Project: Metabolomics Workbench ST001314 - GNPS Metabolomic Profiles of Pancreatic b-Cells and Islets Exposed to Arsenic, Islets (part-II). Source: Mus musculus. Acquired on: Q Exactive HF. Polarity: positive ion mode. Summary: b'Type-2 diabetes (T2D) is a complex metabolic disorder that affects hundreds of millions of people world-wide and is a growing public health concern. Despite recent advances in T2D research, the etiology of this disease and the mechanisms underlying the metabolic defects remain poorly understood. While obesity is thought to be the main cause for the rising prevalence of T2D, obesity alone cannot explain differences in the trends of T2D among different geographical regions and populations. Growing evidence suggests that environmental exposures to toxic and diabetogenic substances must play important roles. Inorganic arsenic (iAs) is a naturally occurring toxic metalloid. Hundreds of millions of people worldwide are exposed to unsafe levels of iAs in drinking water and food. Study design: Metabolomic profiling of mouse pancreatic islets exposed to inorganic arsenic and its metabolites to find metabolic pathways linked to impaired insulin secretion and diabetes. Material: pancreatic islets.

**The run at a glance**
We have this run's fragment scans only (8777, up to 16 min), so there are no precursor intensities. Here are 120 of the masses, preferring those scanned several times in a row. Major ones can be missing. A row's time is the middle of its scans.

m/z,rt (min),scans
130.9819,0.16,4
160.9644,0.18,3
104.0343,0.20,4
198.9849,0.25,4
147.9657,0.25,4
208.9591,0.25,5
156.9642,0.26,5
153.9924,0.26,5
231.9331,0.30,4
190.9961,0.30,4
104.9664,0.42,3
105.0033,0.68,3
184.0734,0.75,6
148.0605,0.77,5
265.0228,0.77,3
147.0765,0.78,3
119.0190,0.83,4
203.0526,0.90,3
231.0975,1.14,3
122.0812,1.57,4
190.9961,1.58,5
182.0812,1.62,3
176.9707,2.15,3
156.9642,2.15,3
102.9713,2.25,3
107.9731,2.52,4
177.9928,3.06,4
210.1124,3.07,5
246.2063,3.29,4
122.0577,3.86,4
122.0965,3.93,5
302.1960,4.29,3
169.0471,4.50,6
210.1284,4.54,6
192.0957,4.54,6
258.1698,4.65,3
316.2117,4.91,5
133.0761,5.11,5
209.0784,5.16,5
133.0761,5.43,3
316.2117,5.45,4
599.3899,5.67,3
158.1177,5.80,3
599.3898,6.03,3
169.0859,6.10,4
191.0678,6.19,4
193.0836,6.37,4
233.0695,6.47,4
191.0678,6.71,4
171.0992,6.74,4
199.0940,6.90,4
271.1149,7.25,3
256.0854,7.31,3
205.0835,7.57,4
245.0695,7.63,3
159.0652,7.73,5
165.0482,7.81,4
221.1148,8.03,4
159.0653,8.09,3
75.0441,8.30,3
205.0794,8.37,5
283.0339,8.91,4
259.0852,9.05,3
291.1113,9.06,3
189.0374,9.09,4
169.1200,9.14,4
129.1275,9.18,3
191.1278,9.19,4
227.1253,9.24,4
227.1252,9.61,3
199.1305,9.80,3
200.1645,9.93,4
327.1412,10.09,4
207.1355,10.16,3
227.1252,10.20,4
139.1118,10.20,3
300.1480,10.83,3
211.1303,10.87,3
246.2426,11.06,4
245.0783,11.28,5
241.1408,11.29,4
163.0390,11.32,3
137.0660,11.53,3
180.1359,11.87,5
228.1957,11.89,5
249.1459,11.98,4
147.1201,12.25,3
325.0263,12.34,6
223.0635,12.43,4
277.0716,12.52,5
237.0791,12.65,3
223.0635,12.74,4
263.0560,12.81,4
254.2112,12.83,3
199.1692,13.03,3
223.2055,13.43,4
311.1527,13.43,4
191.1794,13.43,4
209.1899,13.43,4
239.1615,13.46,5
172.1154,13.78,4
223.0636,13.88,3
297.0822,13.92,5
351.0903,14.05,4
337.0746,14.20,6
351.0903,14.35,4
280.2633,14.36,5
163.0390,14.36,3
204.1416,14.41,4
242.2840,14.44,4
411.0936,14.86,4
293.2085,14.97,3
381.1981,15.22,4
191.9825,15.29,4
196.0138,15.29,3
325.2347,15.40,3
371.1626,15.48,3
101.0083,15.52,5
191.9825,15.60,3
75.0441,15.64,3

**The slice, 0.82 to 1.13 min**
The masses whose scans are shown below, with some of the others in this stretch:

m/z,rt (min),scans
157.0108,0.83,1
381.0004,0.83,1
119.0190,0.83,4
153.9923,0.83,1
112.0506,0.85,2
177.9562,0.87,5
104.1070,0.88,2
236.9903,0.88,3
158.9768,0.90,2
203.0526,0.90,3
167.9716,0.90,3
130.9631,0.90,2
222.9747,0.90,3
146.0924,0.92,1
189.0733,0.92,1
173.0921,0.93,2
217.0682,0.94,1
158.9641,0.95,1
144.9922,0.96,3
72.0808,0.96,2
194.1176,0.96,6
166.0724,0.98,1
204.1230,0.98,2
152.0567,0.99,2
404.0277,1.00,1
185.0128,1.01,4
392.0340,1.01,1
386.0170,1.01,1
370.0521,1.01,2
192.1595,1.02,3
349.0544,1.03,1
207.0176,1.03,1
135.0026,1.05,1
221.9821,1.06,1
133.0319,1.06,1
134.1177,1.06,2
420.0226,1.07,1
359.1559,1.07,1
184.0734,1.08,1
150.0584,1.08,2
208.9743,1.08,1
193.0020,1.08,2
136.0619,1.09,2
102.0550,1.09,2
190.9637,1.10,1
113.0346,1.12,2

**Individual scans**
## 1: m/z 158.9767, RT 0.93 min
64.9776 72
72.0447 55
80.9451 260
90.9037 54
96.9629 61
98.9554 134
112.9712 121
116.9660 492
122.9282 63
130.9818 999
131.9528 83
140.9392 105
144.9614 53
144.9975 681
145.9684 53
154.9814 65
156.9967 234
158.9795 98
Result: Reads as inorganic or metal-containing ion. (p = 0.80)

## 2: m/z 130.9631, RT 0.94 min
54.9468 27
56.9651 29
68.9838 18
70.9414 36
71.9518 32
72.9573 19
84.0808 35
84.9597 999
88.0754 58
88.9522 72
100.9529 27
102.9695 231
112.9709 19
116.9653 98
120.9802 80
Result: Reads as inorganic or metal-containing ion. (p = 0.80)

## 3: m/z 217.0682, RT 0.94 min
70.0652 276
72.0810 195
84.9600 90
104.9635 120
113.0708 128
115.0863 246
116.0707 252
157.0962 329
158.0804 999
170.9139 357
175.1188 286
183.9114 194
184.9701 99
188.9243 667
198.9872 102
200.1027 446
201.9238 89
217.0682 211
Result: No confident formula. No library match.

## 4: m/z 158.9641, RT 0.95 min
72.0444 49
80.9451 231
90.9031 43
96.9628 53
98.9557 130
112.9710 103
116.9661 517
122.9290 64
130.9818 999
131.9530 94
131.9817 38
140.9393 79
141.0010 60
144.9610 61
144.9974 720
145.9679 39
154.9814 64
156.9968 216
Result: Reads as salt cluster ion. (p = 0.80)

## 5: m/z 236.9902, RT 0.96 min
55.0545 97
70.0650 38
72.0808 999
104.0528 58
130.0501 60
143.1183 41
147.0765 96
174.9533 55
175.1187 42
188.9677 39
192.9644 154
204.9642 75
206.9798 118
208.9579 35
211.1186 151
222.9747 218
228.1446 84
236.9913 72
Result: Reads as inorganic or metal-containing ion. A better scan would help confirm this. (p = 0.78)

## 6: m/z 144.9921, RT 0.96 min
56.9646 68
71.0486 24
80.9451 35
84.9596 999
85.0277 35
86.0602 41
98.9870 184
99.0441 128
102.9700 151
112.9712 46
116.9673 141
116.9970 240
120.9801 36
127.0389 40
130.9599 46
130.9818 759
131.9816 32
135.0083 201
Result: Reads as inorganic or metal-containing ion. (p = 0.80)

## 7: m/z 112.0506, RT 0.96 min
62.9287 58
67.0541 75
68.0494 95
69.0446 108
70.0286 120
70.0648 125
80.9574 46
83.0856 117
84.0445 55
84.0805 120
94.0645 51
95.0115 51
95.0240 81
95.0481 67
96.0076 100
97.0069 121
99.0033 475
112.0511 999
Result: C4H6N3O+; most likely C4H5N3O as [M+H]+. No structure assigned.

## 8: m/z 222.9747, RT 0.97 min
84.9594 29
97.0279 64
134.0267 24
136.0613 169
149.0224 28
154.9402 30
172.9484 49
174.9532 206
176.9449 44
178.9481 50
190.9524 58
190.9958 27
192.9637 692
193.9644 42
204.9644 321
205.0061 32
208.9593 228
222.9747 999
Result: Reads as inorganic or metal-containing ion. (p = 0.80)

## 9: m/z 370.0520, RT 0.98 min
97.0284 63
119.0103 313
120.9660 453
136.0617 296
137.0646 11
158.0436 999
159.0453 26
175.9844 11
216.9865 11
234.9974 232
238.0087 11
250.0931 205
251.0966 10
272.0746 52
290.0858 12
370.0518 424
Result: Level 2: adenosine 5'-monophosphate | C10H14N5O7P | [M+Na]+ | Nc1ncnc2c1ncn2C1OC(COP(=O)(O)O)C(O)C1O Stereochemistry is not determined. Belongs to Nucleosides, nucleotides, and analogues / Purine nucleotides.
Assigned peaks:
m/z 97.0284 C5H5O2+
m/z 119.0103 C5H4NaO2+
m/z 136.0617 C5H6N5+ protonated adenine
m/z 158.0436 C5H5N5Na+
m/z 370.0518 C10H14N5NaO7P+ precursor

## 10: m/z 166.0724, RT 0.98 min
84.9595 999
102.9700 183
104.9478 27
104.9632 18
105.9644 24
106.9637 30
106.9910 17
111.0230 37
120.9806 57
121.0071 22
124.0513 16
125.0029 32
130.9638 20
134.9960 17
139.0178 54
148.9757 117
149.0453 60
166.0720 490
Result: Tentative composition C6H8N5O+. This spectrum alone may not be enough to confirm it. Some main peaks are unassigned, so the spectrum may be mixed.

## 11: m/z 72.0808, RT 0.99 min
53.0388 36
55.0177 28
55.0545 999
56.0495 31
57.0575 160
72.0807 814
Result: Ion formula C4H10N+; adduct and structure open. (p = 1.00).
Assigned peaks:
m/z 55.0545 C4H7+
m/z 72.0807 C4H10N+ precursor

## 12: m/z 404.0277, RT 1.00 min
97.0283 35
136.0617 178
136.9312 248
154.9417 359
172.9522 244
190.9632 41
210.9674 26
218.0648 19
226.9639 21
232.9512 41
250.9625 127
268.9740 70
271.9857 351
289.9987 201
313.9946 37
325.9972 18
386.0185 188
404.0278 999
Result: Reads as inorganic or metal-containing ion. (p = 0.80)

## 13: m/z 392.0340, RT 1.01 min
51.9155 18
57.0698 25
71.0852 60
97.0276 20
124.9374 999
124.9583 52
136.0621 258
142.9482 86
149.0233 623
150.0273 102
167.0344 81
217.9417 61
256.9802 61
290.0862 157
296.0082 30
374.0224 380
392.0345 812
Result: Appears at about the same time as scan 9, and together they fit one molecule, C10H14N5O7P, as [M+Na]+ there and [M+2Na-H]+ here. From this scan alone: Neutral losses: H2O to 374.0224. No confident formula. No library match.

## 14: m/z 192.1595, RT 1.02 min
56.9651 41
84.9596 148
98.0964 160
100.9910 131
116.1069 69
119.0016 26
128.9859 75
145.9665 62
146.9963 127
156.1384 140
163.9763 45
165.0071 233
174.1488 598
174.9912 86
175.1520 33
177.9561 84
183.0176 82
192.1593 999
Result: [M+H]+ of C9H21NO3; a weak lead is Triisopropanolamine, CC(O)CN(CC(C)O)CC(C)O or something close to it.

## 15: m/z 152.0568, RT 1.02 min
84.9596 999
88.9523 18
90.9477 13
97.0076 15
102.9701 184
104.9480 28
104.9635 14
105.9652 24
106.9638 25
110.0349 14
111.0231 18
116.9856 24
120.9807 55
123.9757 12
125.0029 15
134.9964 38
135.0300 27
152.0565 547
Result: Tentative composition C5H6N5O+. This spectrum alone may not be enough to confirm it. Some main peaks are unassigned, so the spectrum may be mixed.

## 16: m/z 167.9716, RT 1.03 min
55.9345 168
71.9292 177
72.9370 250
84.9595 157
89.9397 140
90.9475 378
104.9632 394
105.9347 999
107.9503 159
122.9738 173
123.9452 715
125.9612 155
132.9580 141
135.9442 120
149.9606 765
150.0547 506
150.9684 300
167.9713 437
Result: Reads as inorganic or metal-containing ion. (p = 0.80)

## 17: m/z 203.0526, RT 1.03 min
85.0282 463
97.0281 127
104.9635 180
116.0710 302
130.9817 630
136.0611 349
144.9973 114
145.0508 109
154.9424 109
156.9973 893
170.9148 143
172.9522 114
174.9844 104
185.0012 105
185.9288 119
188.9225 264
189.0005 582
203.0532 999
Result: Tentative composition C6H12NaO6+. Some main peaks are unassigned, so the spectrum may be mixed.

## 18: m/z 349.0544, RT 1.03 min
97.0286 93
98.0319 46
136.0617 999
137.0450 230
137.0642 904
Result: Ion formula C10H14N4O8P+; adduct and structure open. A better scan would help confirm this.

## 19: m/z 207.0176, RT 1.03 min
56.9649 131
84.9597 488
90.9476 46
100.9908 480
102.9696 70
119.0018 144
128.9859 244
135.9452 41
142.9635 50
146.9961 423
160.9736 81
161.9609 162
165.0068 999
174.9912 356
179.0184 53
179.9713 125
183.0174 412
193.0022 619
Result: Reads as calcium adduct ion (CaC6H10NO3Na+). (p = 0.79)

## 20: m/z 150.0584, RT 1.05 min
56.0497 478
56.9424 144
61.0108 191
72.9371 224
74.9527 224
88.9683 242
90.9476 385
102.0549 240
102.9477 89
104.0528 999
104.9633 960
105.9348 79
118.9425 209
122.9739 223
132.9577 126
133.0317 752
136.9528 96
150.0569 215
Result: [M+H]+ of C5H11NO2S; best candidate, uncertain: Methionine, CSCCC(N)C(=O)O.

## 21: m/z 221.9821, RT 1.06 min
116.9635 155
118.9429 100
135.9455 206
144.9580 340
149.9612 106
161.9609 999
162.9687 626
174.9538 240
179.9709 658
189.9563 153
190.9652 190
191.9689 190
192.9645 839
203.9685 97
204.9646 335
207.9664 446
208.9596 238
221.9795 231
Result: Reads as inorganic or metal-containing ion. (p = 0.80)

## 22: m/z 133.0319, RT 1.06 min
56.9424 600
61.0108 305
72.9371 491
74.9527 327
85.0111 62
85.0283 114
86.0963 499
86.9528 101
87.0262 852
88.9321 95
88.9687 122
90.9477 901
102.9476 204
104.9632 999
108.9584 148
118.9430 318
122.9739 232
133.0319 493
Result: Comes out with scan 20, and together they fit one molecule, C5H11NO2S, as [M+H]+ there and [M+H-NH3]+ here. Going by this scan only: Neutral losses: CH2O2 to 87.0262, CH4S to 85.0283. No confident formula. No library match.

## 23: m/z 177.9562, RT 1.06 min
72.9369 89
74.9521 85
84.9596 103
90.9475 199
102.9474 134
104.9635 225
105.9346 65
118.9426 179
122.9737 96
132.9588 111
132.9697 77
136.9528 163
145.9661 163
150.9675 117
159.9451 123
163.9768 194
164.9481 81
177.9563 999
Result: Reads as inorganic or metal-containing ion. (p = 0.80)

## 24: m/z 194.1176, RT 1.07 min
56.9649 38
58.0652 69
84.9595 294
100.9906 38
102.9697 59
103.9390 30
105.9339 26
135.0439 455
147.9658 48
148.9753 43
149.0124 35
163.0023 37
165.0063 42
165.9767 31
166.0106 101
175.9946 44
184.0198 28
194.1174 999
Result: C11H16NO2+; most likely C11H15NO2 as [M+H]+. No structure assigned. (p = 0.83).
Assigned peaks:
m/z 58.0652 C3H8N+
m/z 135.0439 C8H7O2+
m/z 194.1174 C11H16NO2+ precursor

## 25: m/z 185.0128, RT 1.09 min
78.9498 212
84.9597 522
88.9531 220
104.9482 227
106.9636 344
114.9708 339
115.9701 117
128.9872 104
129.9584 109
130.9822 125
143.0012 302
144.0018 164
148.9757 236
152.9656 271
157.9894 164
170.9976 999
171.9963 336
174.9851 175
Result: Reads as inorganic or metal-containing ion. (p = 0.80)

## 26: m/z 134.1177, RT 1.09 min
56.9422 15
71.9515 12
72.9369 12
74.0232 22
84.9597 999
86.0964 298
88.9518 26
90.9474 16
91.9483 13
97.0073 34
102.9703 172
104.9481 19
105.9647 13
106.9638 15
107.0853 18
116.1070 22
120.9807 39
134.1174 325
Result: Ion formula C6H16NO2+; adduct and structure open. Some main peaks are unassigned, so the spectrum may be mixed.

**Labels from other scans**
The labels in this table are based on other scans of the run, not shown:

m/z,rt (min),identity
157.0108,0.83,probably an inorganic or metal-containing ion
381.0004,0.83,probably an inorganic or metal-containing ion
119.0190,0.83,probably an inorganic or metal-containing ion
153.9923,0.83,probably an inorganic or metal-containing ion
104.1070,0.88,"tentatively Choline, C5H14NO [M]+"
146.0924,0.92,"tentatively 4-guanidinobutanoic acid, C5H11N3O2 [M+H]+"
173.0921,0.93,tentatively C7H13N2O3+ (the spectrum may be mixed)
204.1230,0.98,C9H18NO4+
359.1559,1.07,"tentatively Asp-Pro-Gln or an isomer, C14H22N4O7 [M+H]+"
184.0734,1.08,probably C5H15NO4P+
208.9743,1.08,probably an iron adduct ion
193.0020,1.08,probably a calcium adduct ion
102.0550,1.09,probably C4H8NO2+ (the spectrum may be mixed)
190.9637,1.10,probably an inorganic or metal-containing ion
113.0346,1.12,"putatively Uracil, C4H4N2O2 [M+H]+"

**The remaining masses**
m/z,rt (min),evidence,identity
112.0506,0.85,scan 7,probably C4H5N3O [M+H]+
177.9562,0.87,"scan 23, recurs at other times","probably an inorganic or metal-containing ion (perhaps background, or a peak's tail)"
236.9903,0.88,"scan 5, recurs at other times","probably an inorganic or metal-containing ion (perhaps background, or a peak's tail)"
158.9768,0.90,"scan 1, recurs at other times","probably an inorganic or metal-containing ion (perhaps background, or a peak's tail)"
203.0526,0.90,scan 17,tentatively C6H12NaO6+ (the spectrum may be mixed)
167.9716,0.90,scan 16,probably an inorganic or metal-containing ion
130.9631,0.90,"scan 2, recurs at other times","probably an inorganic or metal-containing ion (perhaps background, or a peak's tail)"
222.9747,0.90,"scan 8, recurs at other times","probably an inorganic or metal-containing ion (perhaps background, or a peak's tail)"
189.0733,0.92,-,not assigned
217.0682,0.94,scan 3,not assigned
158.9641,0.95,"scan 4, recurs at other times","probably a salt cluster ion (perhaps background, or a peak's tail)"
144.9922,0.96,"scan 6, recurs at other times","probably an inorganic or metal-containing ion (perhaps background, or a peak's tail)"
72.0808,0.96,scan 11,C4H10N+
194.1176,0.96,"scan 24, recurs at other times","probably C11H15NO2 [M+H]+ (perhaps background, or a peak's tail)"
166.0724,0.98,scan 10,tentatively C6H8N5O+ (the spectrum may be mixed)
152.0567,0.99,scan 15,tentatively C5H6N5O+ (the spectrum may be mixed)
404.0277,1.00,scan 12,probably an inorganic or metal-containing ion
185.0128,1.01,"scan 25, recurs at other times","probably an inorganic or metal-containing ion (perhaps background, or a peak's tail)"
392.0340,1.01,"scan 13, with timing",probably [M+2Na-H]+ of the molecule that gives 370.0521 (putatively adenosine 5'-monophosphate)
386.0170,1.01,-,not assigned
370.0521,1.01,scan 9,"putatively adenosine 5'-monophosphate, C10H14N5O7P [M+Na]+"
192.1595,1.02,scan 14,"tentatively Triisopropanolamine or an isomer, C9H21NO3 [M+H]+, usually a lab contaminant"
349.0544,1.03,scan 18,probably C10H14N4O8P+
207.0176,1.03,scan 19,probably a calcium adduct ion
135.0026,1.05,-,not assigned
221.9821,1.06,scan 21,probably an inorganic or metal-containing ion
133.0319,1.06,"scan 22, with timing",probably [M+H-NH3]+ of the molecule that gives 150.0584 (tentatively Methionine)
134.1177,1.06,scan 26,probably C6H16NO2+ (the spectrum may be mixed)
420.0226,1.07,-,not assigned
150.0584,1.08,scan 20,"tentatively Methionine, C5H11NO2S [M+H]+"
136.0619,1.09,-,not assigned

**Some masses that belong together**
- At 1.01 min, 2 masses probably come from one molecule, putatively adenosine 5'-monophosphate (C10H14N5O7P): 370.0521 [M+Na]+ and 392.0340 [M+2Na-H]+.
- At 1.08 min, 2 masses probably come from one molecule, tentatively Methionine (C5H11NO2S): 150.0584 [M+H]+ and 133.0319 [M+H-NH3]+.